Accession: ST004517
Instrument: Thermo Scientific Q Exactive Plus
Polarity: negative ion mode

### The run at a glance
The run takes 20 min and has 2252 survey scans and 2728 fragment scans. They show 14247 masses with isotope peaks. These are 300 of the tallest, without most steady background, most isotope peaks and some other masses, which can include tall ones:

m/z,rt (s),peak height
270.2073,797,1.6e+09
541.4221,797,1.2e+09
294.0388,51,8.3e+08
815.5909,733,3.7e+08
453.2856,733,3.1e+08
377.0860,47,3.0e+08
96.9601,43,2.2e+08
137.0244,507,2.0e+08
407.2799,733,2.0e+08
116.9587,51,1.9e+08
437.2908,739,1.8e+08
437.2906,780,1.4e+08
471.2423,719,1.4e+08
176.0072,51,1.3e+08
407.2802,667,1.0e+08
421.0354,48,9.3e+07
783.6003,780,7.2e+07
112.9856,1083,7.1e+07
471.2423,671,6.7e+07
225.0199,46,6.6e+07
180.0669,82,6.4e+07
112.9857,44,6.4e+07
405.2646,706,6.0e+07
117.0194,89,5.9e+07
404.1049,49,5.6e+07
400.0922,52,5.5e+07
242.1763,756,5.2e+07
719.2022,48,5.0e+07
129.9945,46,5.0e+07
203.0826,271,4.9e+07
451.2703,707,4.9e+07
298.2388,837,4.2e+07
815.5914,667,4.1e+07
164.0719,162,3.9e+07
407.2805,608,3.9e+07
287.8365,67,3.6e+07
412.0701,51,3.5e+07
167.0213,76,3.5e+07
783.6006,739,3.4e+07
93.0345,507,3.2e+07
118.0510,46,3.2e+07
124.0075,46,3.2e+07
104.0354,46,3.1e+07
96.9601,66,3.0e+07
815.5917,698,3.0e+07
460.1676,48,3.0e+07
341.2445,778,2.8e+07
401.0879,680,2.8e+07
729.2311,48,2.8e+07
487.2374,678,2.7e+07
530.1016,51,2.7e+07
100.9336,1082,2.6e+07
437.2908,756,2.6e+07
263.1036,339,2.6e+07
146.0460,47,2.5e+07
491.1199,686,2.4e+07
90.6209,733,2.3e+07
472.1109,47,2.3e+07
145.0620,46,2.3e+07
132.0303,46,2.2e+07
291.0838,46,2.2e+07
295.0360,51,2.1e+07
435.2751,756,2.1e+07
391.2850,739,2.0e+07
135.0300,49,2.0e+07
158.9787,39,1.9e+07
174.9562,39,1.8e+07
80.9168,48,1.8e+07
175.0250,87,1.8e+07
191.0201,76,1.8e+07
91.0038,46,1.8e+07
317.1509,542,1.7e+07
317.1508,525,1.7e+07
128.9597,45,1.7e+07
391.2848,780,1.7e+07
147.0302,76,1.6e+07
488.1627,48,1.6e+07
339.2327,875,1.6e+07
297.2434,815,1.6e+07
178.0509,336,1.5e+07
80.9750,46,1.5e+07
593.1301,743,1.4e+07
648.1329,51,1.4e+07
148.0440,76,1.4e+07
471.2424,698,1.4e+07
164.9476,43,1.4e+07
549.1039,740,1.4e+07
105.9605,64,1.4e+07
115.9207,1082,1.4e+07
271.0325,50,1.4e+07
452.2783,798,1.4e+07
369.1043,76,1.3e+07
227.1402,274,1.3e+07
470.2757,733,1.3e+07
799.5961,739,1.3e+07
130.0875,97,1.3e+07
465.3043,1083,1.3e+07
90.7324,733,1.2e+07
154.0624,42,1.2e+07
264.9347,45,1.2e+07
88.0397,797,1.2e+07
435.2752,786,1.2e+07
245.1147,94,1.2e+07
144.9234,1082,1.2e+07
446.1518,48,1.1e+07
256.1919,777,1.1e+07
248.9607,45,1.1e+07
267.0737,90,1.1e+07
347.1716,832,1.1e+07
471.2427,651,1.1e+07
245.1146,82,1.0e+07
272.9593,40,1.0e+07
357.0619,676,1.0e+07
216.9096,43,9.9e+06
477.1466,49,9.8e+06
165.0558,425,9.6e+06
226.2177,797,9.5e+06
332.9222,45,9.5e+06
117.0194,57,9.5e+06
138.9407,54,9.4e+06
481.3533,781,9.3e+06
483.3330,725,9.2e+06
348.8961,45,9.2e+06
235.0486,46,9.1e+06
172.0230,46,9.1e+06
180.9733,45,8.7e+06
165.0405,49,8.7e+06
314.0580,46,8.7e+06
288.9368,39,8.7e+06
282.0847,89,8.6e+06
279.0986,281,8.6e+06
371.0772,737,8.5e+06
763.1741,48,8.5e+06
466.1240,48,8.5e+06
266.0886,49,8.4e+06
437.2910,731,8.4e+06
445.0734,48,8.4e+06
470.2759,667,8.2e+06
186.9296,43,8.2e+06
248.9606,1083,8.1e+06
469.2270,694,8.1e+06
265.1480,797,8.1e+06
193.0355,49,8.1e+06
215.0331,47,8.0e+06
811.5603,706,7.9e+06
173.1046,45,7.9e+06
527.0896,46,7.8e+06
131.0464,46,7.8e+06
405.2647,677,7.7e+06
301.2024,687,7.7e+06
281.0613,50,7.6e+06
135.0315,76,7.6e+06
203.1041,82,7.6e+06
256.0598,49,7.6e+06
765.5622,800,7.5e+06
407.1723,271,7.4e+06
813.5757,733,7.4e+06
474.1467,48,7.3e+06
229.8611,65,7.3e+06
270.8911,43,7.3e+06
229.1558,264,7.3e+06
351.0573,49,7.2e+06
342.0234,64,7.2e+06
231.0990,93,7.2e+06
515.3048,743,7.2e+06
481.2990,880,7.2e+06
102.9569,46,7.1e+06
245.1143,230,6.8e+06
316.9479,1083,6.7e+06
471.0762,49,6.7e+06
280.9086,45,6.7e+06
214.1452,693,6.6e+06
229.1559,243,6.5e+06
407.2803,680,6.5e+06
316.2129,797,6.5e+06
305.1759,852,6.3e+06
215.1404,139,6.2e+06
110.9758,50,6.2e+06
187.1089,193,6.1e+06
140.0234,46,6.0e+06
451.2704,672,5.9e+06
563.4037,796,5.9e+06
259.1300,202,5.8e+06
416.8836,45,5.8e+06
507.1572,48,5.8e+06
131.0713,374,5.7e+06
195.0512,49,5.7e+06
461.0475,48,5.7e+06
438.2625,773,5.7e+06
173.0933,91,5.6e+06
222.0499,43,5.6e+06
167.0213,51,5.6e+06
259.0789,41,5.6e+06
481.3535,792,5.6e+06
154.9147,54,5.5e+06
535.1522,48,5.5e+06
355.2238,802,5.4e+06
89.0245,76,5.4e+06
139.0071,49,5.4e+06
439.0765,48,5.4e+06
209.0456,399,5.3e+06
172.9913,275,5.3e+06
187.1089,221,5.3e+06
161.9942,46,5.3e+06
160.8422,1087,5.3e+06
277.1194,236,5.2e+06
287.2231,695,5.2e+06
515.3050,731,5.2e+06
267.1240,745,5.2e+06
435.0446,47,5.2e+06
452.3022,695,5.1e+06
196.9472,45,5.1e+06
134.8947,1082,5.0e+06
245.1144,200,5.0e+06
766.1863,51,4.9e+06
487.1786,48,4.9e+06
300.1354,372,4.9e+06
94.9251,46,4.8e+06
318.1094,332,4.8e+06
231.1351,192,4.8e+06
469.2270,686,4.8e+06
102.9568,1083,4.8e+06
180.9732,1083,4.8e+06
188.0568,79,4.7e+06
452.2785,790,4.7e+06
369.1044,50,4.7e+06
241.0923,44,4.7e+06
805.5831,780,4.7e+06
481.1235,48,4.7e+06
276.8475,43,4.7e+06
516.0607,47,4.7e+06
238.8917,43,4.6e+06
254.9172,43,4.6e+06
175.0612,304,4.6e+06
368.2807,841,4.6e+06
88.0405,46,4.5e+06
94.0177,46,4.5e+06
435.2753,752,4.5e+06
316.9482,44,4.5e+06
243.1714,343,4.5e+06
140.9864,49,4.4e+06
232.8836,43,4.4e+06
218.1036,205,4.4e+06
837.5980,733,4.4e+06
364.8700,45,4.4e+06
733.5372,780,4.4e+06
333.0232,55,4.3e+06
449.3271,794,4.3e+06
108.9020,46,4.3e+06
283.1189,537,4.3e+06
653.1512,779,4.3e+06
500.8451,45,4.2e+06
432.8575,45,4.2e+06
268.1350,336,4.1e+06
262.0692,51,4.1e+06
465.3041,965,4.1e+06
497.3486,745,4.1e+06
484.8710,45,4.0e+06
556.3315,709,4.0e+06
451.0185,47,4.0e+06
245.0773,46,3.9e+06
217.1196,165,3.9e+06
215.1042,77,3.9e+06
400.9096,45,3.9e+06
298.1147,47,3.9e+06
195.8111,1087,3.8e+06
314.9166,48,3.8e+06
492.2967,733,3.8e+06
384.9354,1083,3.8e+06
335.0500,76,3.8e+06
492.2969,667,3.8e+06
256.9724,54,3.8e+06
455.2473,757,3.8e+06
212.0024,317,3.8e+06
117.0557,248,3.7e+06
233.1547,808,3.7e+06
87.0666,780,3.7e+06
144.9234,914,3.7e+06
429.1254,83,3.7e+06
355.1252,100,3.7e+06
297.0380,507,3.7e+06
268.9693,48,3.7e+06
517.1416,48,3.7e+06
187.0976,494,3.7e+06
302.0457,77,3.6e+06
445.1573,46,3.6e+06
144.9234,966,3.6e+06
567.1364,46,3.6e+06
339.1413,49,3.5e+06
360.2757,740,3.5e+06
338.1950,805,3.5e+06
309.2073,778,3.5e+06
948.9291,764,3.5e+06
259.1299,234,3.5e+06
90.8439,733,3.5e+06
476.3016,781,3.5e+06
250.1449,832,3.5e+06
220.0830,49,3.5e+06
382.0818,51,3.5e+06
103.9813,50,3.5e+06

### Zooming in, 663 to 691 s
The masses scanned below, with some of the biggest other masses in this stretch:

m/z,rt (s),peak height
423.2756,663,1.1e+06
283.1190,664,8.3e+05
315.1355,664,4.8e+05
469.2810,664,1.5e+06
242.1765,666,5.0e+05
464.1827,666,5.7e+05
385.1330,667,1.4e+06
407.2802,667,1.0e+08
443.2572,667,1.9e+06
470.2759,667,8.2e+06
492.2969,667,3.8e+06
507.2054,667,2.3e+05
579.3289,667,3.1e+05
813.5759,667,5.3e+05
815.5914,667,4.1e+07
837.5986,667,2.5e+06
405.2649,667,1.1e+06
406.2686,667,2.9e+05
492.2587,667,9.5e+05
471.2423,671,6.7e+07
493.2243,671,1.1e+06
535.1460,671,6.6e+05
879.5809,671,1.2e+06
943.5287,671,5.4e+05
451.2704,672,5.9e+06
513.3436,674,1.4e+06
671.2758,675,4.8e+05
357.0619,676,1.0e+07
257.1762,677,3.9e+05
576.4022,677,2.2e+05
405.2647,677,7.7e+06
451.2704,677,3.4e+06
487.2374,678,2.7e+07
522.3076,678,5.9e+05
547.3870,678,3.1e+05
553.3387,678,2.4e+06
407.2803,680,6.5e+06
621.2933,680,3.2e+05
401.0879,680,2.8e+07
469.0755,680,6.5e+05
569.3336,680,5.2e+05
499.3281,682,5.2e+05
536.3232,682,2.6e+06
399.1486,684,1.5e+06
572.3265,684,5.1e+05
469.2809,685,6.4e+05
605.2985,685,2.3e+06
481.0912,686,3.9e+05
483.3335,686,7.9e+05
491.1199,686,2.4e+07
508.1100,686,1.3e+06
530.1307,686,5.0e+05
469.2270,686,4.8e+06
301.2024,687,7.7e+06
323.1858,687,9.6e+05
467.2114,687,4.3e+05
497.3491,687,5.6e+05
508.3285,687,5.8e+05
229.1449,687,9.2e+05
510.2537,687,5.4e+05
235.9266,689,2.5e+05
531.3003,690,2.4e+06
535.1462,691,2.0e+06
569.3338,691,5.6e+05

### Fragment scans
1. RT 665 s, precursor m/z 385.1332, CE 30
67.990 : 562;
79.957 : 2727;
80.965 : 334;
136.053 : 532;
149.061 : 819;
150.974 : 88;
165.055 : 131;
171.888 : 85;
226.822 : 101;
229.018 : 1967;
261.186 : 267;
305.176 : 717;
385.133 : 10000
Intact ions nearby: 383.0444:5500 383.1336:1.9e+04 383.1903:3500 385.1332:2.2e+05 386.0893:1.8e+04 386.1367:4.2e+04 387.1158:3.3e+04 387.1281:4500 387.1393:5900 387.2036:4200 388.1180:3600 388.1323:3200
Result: C18H25O7S-; most likely C18H26O7S as [M-H]-. No structure assigned. Class: Benzopyrans.
Chance of each structure for C18H26O7S [M-H]-: Cc1c(OS(=O)(=O)O)cc2c(c1C)OC(C)(CCCC(C)C(=O)O)CC2 (in silico) 0.20 | not listed 0.80
Peak assignments: 385.133: C18H25O7S- (precursor) | 305.176: C18H25O4- (SO3 lost) | 261.186: C17H25O2- | 229.018: C9H9O5S- | 165.055: C9H9O3- | 149.061: C9H9O2- | 136.053: C8H8O2-• | 80.965: HO3S- | 67.990: C3O2-•

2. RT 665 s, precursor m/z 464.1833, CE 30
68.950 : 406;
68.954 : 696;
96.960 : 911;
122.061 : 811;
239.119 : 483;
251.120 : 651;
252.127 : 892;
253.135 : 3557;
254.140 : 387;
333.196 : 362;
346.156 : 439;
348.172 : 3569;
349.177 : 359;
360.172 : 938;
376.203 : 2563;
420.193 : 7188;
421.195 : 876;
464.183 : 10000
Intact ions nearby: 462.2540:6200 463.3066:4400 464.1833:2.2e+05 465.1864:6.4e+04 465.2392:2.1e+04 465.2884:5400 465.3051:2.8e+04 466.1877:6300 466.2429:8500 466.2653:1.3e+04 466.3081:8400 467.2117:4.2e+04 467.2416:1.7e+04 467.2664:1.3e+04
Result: C25H26N3O6-; most likely C25H27N3O6 as [M-H]-. No structure assigned. Class: Tetrapyrroles and derivatives.
Chance of each structure for C25H27N3O6 [M-H]-: Uroerythrin, C=CC1=C(C)C(=O)N=C1C=c1[nH]c(=Cc2[nH]c(O)c(C)c2CCC(=O)O)c(CCC(=O)O)c1C 0.43 | C=CC1=C(C)C(C=c2[nH]c(=Cc3[nH]c(O)c(C)c3CCC(=O)O)c(CCC(=O)O)c2C)=NC1=O 0.23 | not listed 0.34
Peak assignments: 464.183: C25H26N3O6- (precursor) | 420.193: C24H26N3O4- (CO2 lost) | 376.203: C23H26N3O2- (C2O4 lost) | 360.172: C22H22N3O2- | 348.172: C21H22N3O2- | 346.156: C21H20N3O2- | 333.196: C22H25N2O- | 253.135: C16H17N2O- | 252.127: C16H16N2O-• | 239.119: C15H15N2O- | 122.061: C7H8NO-

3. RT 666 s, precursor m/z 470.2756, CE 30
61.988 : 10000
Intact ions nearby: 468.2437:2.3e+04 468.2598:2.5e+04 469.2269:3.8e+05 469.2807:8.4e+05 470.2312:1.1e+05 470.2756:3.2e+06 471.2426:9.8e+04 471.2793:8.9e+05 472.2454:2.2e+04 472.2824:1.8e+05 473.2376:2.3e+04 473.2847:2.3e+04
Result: Best ion formula, uncertain: C24H40NO8-. A better scan would help confirm this.

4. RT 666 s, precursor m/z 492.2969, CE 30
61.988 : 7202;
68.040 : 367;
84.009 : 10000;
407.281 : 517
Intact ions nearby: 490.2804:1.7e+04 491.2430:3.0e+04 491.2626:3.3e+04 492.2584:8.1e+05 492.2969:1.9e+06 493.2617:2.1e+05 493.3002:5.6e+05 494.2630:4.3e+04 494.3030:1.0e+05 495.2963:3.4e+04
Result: The ion is best explained as C27H42NO7-.
Peak assignments: 407.281: C24H39O5- (C3H3NO2 lost) | 84.009: C3H2NO2-

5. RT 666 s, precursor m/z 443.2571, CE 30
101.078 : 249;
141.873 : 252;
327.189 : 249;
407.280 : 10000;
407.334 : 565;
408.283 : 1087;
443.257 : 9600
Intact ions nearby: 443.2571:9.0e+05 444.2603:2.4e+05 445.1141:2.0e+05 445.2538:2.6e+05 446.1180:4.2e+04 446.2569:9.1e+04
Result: Best ion formula, uncertain: C24H40ClO5-.
Chance of each structure for C24H40O5 [M+Cl]-: cholic acid, CC(CCC(=O)O)C1CCC2C3C(O)CC4CC(O)CCC4(C)C3CC(O)C12C 0.22 | Muricholic acid, CC(CCC(=O)O)C1CCC2C3C(O)C(O)C4CC(O)CCC4(C)C3CCC12C 0.03 | not listed 0.75
Peak assignments: 443.257: C24H40ClO5- (precursor) | 407.280: C24H39O5- (HCl lost)

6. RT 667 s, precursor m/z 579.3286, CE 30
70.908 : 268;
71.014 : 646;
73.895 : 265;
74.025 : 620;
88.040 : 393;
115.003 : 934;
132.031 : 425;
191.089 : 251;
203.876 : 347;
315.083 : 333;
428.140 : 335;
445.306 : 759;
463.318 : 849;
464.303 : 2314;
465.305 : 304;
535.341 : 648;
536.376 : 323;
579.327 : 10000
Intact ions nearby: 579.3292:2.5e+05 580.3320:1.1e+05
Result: C30H47N2O9-; most likely C30H48N2O9 as [M-H]-. No structure assigned. Class: Steroids and steroid derivatives.
Chance of each structure for C30H48N2O9 [M-H]-: CC(CCC(=O)NCC(=O)NC(CC(=O)O)C(=O)O)C1CCC2C3C(O)CC4CC(O)CCC4(C)C3CC(O)C12C (in silico) 0.10 | CC(CCC(=O)NCC(=O)NC(CC(=O)O)C(=O)O)C1CCC2C3C(O)C(O)C4CC(O)CCC4(C)C3CCC12C (in silico) 0.08 | not listed 0.82
Peak assignments: 579.327: C30H47N2O9- (precursor) | 535.341: C29H47N2O7- (CO2 lost) | 464.303: C26H42NO6- | 463.318: C26H43N2O5- | 445.306: C26H41N2O4- | 315.083: C12H15N2O8- | 132.031: C4H6NO4- | 115.003: C4H3O4- | 88.040: C3H6NO2- | 74.025: C2H4NO2- | 71.014: C3H3O2-

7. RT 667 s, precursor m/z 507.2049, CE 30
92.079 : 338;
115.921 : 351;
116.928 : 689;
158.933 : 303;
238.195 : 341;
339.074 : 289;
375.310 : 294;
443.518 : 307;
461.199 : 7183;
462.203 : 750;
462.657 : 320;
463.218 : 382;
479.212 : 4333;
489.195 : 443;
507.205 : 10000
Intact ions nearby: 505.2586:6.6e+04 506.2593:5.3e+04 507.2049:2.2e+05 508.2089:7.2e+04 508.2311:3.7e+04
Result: Best ion formula, uncertain: C24H36NaO8S-. Another ion of the same compound would help confirm this.
Peak assignments: 507.205: C24H36NaO8S- (precursor) | 461.199: C23H34NaO6S- (CH2O2 lost)

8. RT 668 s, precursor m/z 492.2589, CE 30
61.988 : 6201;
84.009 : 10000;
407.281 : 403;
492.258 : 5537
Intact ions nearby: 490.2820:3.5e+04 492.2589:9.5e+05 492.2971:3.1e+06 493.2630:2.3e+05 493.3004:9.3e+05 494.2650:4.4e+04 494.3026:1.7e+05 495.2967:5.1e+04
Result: Best ion formula, uncertain: C24H39NNaO8-. Another ion of the same compound would help confirm this. The spectrum may be mixed.
Peak assignments: 492.258: C24H39NNaO8- (precursor) | 84.009: C3H2NO2-

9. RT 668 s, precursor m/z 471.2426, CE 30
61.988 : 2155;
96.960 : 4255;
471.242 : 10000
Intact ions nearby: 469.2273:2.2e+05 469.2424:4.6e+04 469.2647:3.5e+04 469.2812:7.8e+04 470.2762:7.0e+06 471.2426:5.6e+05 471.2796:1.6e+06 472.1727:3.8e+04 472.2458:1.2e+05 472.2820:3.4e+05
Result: Best ion formula, uncertain: C24H39O7S-. The spectrum may be mixed.
Peak assignments: 471.242: C24H39O7S- (precursor) | 96.960: HO4S-

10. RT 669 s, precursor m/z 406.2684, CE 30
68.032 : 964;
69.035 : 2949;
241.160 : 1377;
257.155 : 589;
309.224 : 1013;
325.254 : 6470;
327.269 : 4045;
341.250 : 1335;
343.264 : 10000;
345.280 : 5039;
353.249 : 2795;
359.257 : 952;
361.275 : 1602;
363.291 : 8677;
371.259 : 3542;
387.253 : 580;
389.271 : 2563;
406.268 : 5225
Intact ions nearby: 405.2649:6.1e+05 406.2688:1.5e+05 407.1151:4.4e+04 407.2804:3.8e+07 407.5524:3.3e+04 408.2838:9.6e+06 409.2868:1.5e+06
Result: Best ion formula, uncertain: C24H37O5-. What was isolated is the M+1 isotope of that ion.

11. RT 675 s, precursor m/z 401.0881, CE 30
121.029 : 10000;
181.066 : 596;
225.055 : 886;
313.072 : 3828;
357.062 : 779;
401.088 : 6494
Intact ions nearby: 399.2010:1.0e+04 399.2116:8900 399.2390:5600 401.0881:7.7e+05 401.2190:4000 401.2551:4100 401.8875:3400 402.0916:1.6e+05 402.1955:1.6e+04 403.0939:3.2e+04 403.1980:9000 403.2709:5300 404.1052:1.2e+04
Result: Best ion formula, uncertain: C20H17O9-.
Chance of each structure for C20H18O9 [M-H]-: O=C(O)c1ccc(C(=O)OCCOC(=O)c2ccc(C(=O)OCCO)cc2)cc1 0.34 | O=C(O)c1ccc(C(=O)OCCOCCOC(=O)c2ccc(C(=O)O)cc2)cc1 0.08 | not listed 0.58
Peak assignments: 401.088: C20H17O9- (precursor) | 357.062: C18H13O8- (C2H4O lost) | 313.072: C17H13O6- (C3H4O3 lost) | 225.055: C14H9O3- | 181.066: C13H9O- | 121.029: C7H5O2-

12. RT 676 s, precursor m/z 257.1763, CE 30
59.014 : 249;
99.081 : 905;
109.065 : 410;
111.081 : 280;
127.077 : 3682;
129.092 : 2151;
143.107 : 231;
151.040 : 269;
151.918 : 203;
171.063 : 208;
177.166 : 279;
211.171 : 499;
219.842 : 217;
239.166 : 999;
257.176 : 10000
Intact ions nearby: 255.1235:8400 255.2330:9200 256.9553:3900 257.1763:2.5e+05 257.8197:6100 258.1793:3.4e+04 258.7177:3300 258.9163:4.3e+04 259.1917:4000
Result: Composition C14H25O4-; not identified further.
Peak assignments: 257.176: C14H25O4- (precursor) | 239.166: C14H23O3- (H2O lost) | 211.171: C13H23O2- (CH2O2 lost) | 177.166: C13H21- (CH4O4 lost) | 143.107: C8H15O2- | 129.092: C7H13O2- | 127.077: C7H11O2- | 111.081: C7H11O- | 109.065: C7H9O- | 99.081: C6H11O- | 59.014: C2H3O2-

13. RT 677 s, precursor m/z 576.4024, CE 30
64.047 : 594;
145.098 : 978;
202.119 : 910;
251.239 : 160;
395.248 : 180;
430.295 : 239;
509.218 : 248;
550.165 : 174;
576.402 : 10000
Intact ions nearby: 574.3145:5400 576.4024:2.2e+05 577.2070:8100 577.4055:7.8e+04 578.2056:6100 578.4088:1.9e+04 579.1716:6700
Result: Composition C32H54N3O6-; not identified further.
Peak assignments: 576.402: C32H54N3O6- (precursor) | 430.295: C26H40NO4- | 202.119: C8H16N3O3- | 145.098: C6H13N2O2-

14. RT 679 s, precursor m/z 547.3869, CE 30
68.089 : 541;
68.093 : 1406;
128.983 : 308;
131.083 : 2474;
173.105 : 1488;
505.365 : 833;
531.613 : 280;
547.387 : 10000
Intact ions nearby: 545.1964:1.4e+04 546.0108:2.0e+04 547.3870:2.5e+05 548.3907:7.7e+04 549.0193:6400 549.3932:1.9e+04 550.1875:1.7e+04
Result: C30H51N4O5-; most likely C30H52N4O5 as [M-H]-. No structure assigned. Class: Steroids and steroid derivatives.
Chance of each structure for C30H52N4O5 [M-H]-: Arg-UDCA, CC(CCC(=O)NC(CCCNC(=N)N)C(=O)O)C1CCC2C3C(O)CC4CC(O)CCC4(C)C3CCC12C 0.13 | Arg-DCA, CC(CCC(=O)NC(CCCNC(=N)N)C(=O)O)C1CCC2C3CCC4CC(O)CCC4(C)C3CC(O)C12C 0.04 | Arg-HDCA, CC(CCC(=O)NC(CCCNC(=N)N)C(=O)O)C1CCC2C3CC(O)C4CC(O)CCC4(C)C3CCC12C (in silico) 0.03 | not listed 0.80
Peak assignments: 547.387: C30H51N4O5- (precursor) | 505.365: C29H49N2O5- (CH2N2 lost) | 173.105: C6H13N4O2- | 131.083: C5H11N2O2- | 128.983: C4HO5-

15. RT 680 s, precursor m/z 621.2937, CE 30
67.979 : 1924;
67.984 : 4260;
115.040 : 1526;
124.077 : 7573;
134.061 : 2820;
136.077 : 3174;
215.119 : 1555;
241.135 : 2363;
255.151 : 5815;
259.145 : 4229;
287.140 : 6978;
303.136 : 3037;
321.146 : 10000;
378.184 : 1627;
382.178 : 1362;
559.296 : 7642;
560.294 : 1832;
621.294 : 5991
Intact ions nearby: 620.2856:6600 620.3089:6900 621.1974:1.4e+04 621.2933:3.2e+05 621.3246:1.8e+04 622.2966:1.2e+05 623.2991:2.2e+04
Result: C33H41N4O8-; most likely C33H42N4O8 as [M-H]-. No structure assigned. Class: Tetrapyrroles and derivatives.
Peak assignments: 621.294: C33H41N4O8- (precursor) | 321.146: C16H21N2O5- | 287.140: C16H19N2O3- | 259.145: C15H19N2O2- | 255.151: C16H19N2O- | 241.135: C15H17N2O- | 215.119: C13H15N2O- | 136.077: C8H10NO- | 134.061: C8H8NO- | 124.077: C7H10NO- | 115.040: C5H7O3-

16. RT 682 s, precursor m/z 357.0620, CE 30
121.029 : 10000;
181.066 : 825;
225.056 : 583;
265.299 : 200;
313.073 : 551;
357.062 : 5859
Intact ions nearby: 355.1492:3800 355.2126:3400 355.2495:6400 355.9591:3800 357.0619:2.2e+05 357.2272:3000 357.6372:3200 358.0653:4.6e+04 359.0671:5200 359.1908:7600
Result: C18H13O8-; most likely C18H14O8 as [M-H]-. No structure assigned.
Peak assignments: 357.062: C18H13O8- (precursor) | 313.073: C17H13O6- (CO2 lost) | 225.056: C14H9O3- | 181.066: C13H9O- | 121.029: C7H5O2-

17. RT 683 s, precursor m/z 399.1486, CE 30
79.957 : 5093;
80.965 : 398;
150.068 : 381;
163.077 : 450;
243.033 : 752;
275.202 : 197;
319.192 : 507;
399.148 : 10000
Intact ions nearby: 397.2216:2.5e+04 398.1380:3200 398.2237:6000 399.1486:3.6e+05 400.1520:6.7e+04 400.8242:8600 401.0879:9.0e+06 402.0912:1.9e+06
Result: C19H27O7S-; most likely C19H28O7S as [M-H]-. No structure assigned. Class: Benzopyrans.
Chance of each structure for C19H28O7S [M-H]-: Cc1c(C)c2c(c(C)c1OS(=O)(=O)O)CCC(C)(CCCC(C)C(=O)O)O2 (in silico) 0.23 | not listed 0.77
Peak assignments: 399.148: C19H27O7S- (precursor) | 319.192: C19H27O4- (SO3 lost) | 243.033: C10H11O5S- | 163.077: C10H11O2- | 80.965: HO3S-

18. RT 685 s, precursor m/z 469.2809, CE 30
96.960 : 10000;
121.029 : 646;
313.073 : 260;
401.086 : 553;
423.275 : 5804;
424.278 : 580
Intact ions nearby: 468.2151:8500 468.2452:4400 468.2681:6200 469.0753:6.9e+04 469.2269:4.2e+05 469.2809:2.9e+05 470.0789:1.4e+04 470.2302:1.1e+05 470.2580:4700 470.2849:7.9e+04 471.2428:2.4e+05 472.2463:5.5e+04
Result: Best ion formula, uncertain: C25H41O8-. The spectrum may be mixed.

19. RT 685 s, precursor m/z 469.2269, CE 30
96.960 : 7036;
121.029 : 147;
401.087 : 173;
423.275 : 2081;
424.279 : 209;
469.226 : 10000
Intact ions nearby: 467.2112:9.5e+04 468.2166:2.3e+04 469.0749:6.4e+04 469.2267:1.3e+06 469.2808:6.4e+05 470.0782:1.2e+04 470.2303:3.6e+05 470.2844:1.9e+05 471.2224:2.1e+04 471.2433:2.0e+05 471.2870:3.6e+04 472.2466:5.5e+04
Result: C24H37O7S-; most likely C24H38O7S as [M-H]-. No structure assigned. Class: Steroids and steroid derivatives.
Peak assignments: 469.226: C24H37O7S- (precursor) | 96.960: HO4S-

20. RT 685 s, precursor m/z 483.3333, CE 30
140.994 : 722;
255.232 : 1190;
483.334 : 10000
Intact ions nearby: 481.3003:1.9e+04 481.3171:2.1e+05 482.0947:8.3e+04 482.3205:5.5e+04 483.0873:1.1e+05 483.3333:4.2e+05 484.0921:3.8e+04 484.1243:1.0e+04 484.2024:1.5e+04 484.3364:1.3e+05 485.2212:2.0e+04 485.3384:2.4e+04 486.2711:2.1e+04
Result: Best ion formula, uncertain: C27H47O7-. A better scan would help confirm this.
Peak assignments: 483.334: C27H47O7- (precursor) | 255.232: C16H31O2-

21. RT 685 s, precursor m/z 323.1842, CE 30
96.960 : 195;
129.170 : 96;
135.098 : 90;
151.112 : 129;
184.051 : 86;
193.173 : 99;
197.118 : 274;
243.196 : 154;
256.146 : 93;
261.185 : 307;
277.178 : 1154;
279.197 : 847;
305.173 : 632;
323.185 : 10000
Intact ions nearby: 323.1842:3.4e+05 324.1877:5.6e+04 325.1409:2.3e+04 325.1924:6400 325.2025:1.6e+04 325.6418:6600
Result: Composition C16H28NaO5-; not identified further. Class: Fatty Acyls. Another ion of the same compound would help confirm this.
Peak assignments: 323.185: C16H28NaO5- (precursor) | 305.173: C16H26NaO4- (H2O lost) | 277.178: C15H26NaO3- (CH2O2 lost) | 243.196: C14H27O3- (C2HNaO2 lost) | 197.118: C11H17O3- | 151.112: C10H15O-

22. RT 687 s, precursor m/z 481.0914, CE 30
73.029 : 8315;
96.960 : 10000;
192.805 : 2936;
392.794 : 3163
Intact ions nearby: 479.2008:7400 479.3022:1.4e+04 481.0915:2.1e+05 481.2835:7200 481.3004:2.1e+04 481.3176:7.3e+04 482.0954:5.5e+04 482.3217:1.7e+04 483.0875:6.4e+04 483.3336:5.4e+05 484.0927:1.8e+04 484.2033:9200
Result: Likely inorganic or metal-containing ion.

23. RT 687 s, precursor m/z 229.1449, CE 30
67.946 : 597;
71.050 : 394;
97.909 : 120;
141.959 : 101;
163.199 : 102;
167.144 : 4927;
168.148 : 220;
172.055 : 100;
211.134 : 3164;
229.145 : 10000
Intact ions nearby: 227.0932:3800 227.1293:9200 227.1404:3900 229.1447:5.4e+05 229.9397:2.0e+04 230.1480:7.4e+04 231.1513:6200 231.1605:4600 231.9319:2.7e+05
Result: Tentatively Dodecanedioic acid, O=C(O)CCCCCCCCCCC(=O)O or a related isomer (C12H22O4, [M-H]-). Class: Fatty Acyls.
Peak assignments: 229.145: C12H21O4- (precursor) | 211.134: C12H19O3- (H2O lost) | 167.144: C11H19O- (CH2O3 lost) | 71.050: C4H7O-

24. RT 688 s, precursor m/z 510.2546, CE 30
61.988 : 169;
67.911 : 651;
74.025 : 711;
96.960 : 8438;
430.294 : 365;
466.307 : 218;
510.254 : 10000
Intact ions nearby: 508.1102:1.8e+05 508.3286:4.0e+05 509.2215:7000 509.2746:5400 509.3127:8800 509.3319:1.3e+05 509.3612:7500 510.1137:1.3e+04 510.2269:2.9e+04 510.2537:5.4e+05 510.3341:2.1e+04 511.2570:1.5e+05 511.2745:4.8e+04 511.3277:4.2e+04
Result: C26H40NO7S-; most likely C26H41NO7S as [M-H]-. No structure assigned. Class: Steroids and steroid derivatives.
Chance of each structure for C26H41NO7S [M-H]-: CC(CCC(=O)NCC(=O)O)C1CCC2C3CC=C4CC(OS(=O)(=O)O)CCC4(C)C3CCC12C 0.49 | not listed 0.51
Peak assignments: 510.254: C26H40NO7S- (precursor) | 96.960: HO4S- | 74.025: C2H4NO2-

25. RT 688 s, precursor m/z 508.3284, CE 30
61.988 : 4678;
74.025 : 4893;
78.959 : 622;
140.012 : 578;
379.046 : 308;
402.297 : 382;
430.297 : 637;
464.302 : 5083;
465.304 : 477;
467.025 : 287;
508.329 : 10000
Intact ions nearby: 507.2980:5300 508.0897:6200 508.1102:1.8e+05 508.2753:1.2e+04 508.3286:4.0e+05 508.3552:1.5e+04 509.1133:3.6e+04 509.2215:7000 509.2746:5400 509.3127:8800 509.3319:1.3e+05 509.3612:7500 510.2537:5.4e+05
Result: Composition C28H46NO7-; not identified further. Class: Steroids and steroid derivatives.
Peak assignments: 508.329: C28H46NO7- (precursor) | 464.302: C26H42NO6- (C2H4O lost) | 430.297: C26H40NO4- (C2H6O3 lost) | 140.012: C6H4O4-• | 74.025: C2H4NO2-

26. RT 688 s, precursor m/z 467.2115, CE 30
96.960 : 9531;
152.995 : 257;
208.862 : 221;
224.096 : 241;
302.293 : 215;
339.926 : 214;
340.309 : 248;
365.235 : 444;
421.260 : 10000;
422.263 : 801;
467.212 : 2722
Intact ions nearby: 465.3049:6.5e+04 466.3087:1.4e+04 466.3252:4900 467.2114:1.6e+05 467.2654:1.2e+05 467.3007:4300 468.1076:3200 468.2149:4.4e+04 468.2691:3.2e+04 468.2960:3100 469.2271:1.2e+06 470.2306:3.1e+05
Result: Best ion formula, uncertain: C24H35O7S-. A better scan would help confirm this.

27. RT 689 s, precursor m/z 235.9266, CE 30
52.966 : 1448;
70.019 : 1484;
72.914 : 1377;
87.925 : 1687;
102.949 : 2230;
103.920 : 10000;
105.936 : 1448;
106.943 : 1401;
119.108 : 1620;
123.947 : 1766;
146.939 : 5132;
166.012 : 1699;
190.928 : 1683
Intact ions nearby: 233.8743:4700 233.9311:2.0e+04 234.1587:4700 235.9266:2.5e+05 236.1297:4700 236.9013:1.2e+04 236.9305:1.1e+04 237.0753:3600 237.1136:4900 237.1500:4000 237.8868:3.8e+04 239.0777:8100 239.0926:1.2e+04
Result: Likely inorganic or metal-containing ion.

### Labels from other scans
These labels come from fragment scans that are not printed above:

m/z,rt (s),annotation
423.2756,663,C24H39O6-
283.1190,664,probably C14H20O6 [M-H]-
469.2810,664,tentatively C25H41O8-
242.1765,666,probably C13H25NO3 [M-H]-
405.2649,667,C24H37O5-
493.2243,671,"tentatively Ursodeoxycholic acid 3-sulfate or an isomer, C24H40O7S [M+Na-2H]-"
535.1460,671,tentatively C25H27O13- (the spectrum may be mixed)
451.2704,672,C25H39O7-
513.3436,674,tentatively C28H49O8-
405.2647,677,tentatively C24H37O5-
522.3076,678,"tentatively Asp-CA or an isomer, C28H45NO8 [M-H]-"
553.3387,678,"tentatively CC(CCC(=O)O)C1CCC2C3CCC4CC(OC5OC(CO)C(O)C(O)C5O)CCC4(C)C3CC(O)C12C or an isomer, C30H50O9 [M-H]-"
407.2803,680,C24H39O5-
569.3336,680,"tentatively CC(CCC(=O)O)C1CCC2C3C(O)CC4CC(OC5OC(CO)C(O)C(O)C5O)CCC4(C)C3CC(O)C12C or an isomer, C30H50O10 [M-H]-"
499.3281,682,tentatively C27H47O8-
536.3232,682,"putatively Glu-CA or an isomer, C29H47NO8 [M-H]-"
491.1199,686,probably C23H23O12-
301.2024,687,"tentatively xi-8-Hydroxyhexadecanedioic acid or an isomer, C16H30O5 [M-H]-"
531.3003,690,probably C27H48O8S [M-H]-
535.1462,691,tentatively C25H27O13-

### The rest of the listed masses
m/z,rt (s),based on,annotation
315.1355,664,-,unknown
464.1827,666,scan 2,probably C25H27N3O6 [M-H]-
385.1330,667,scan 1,probably C18H26O7S [M-H]-
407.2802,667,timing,probably [M-H]- of the molecule that gives 443.2572 (tentatively C24H40O5)
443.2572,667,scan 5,"tentatively C24H40ClO5-, which with 407.2802 and 470.2759 fits [M+Cl]- of C24H40O5"
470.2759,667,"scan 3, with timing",probably [M+NO3]- of the molecule that gives 443.2572 (tentatively C24H40O5)
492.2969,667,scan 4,C27H42NO7-
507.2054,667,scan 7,tentatively C24H36NaO8S-
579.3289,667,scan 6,probably C30H48N2O9 [M-H]-
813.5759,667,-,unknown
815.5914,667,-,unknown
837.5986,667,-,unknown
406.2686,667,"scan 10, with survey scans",probably an isotope peak of 405.2649
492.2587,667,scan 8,tentatively C24H39NNaO8- (the spectrum may be mixed)
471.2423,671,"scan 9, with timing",probably [M-H]- of the molecule that gives 493.2243 (tentatively Ursodeoxycholic acid 3-sulfate or an isomer)
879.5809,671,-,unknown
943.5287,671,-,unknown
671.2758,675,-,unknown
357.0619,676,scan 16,probably C18H14O8 [M-H]-
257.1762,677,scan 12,C14H25O4-
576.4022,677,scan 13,C32H54N3O6-
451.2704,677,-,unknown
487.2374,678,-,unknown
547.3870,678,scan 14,probably C30H52N4O5 [M-H]-
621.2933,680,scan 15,probably C33H42N4O8 [M-H]-
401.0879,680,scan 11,tentatively C20H17O9-
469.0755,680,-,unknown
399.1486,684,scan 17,probably C19H28O7S [M-H]-
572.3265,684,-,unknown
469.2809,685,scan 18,tentatively C25H41O8- (the spectrum may be mixed)
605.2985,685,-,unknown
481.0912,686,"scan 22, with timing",probably [M+Cl]- of the molecule that gives 491.1199 (C22H22O10)
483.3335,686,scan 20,tentatively C27H47O7-
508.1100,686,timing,probably [M+NO3]- of the molecule that gives 491.1199 (C22H22O10)
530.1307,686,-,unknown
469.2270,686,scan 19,probably C24H38O7S [M-H]-
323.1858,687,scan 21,probably C16H28NaO5-
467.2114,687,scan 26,tentatively C24H35O7S-
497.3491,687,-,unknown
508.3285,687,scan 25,C28H46NO7-
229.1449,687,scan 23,"tentatively Dodecanedioic acid or an isomer, C12H22O4 [M-H]-"
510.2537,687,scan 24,probably C26H41NO7S [M-H]-
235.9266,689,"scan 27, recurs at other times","probably an inorganic or metal-containing ion (perhaps background, or a peak's tail)"
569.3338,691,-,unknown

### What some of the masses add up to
- At 667 s, 3 masses probably come from one molecule, C24H40O5: 443.2572 [M+Cl]-, 407.2802 [M-H]- and 470.2759 [M+NO3]-.
- At 671 s, 2 masses probably come from one molecule, tentatively Ursodeoxycholic acid 3-sulfate or an isomer (C24H40O7S): 493.2243 [M+Na-2H]- and 471.2423 [M-H]-.
- At 686 s, 3 masses probably come from one molecule, C22H22O10: 491.1199 [M+HCOO]-, 481.0912 [M+Cl]- and 508.1100 [M+NO3]-.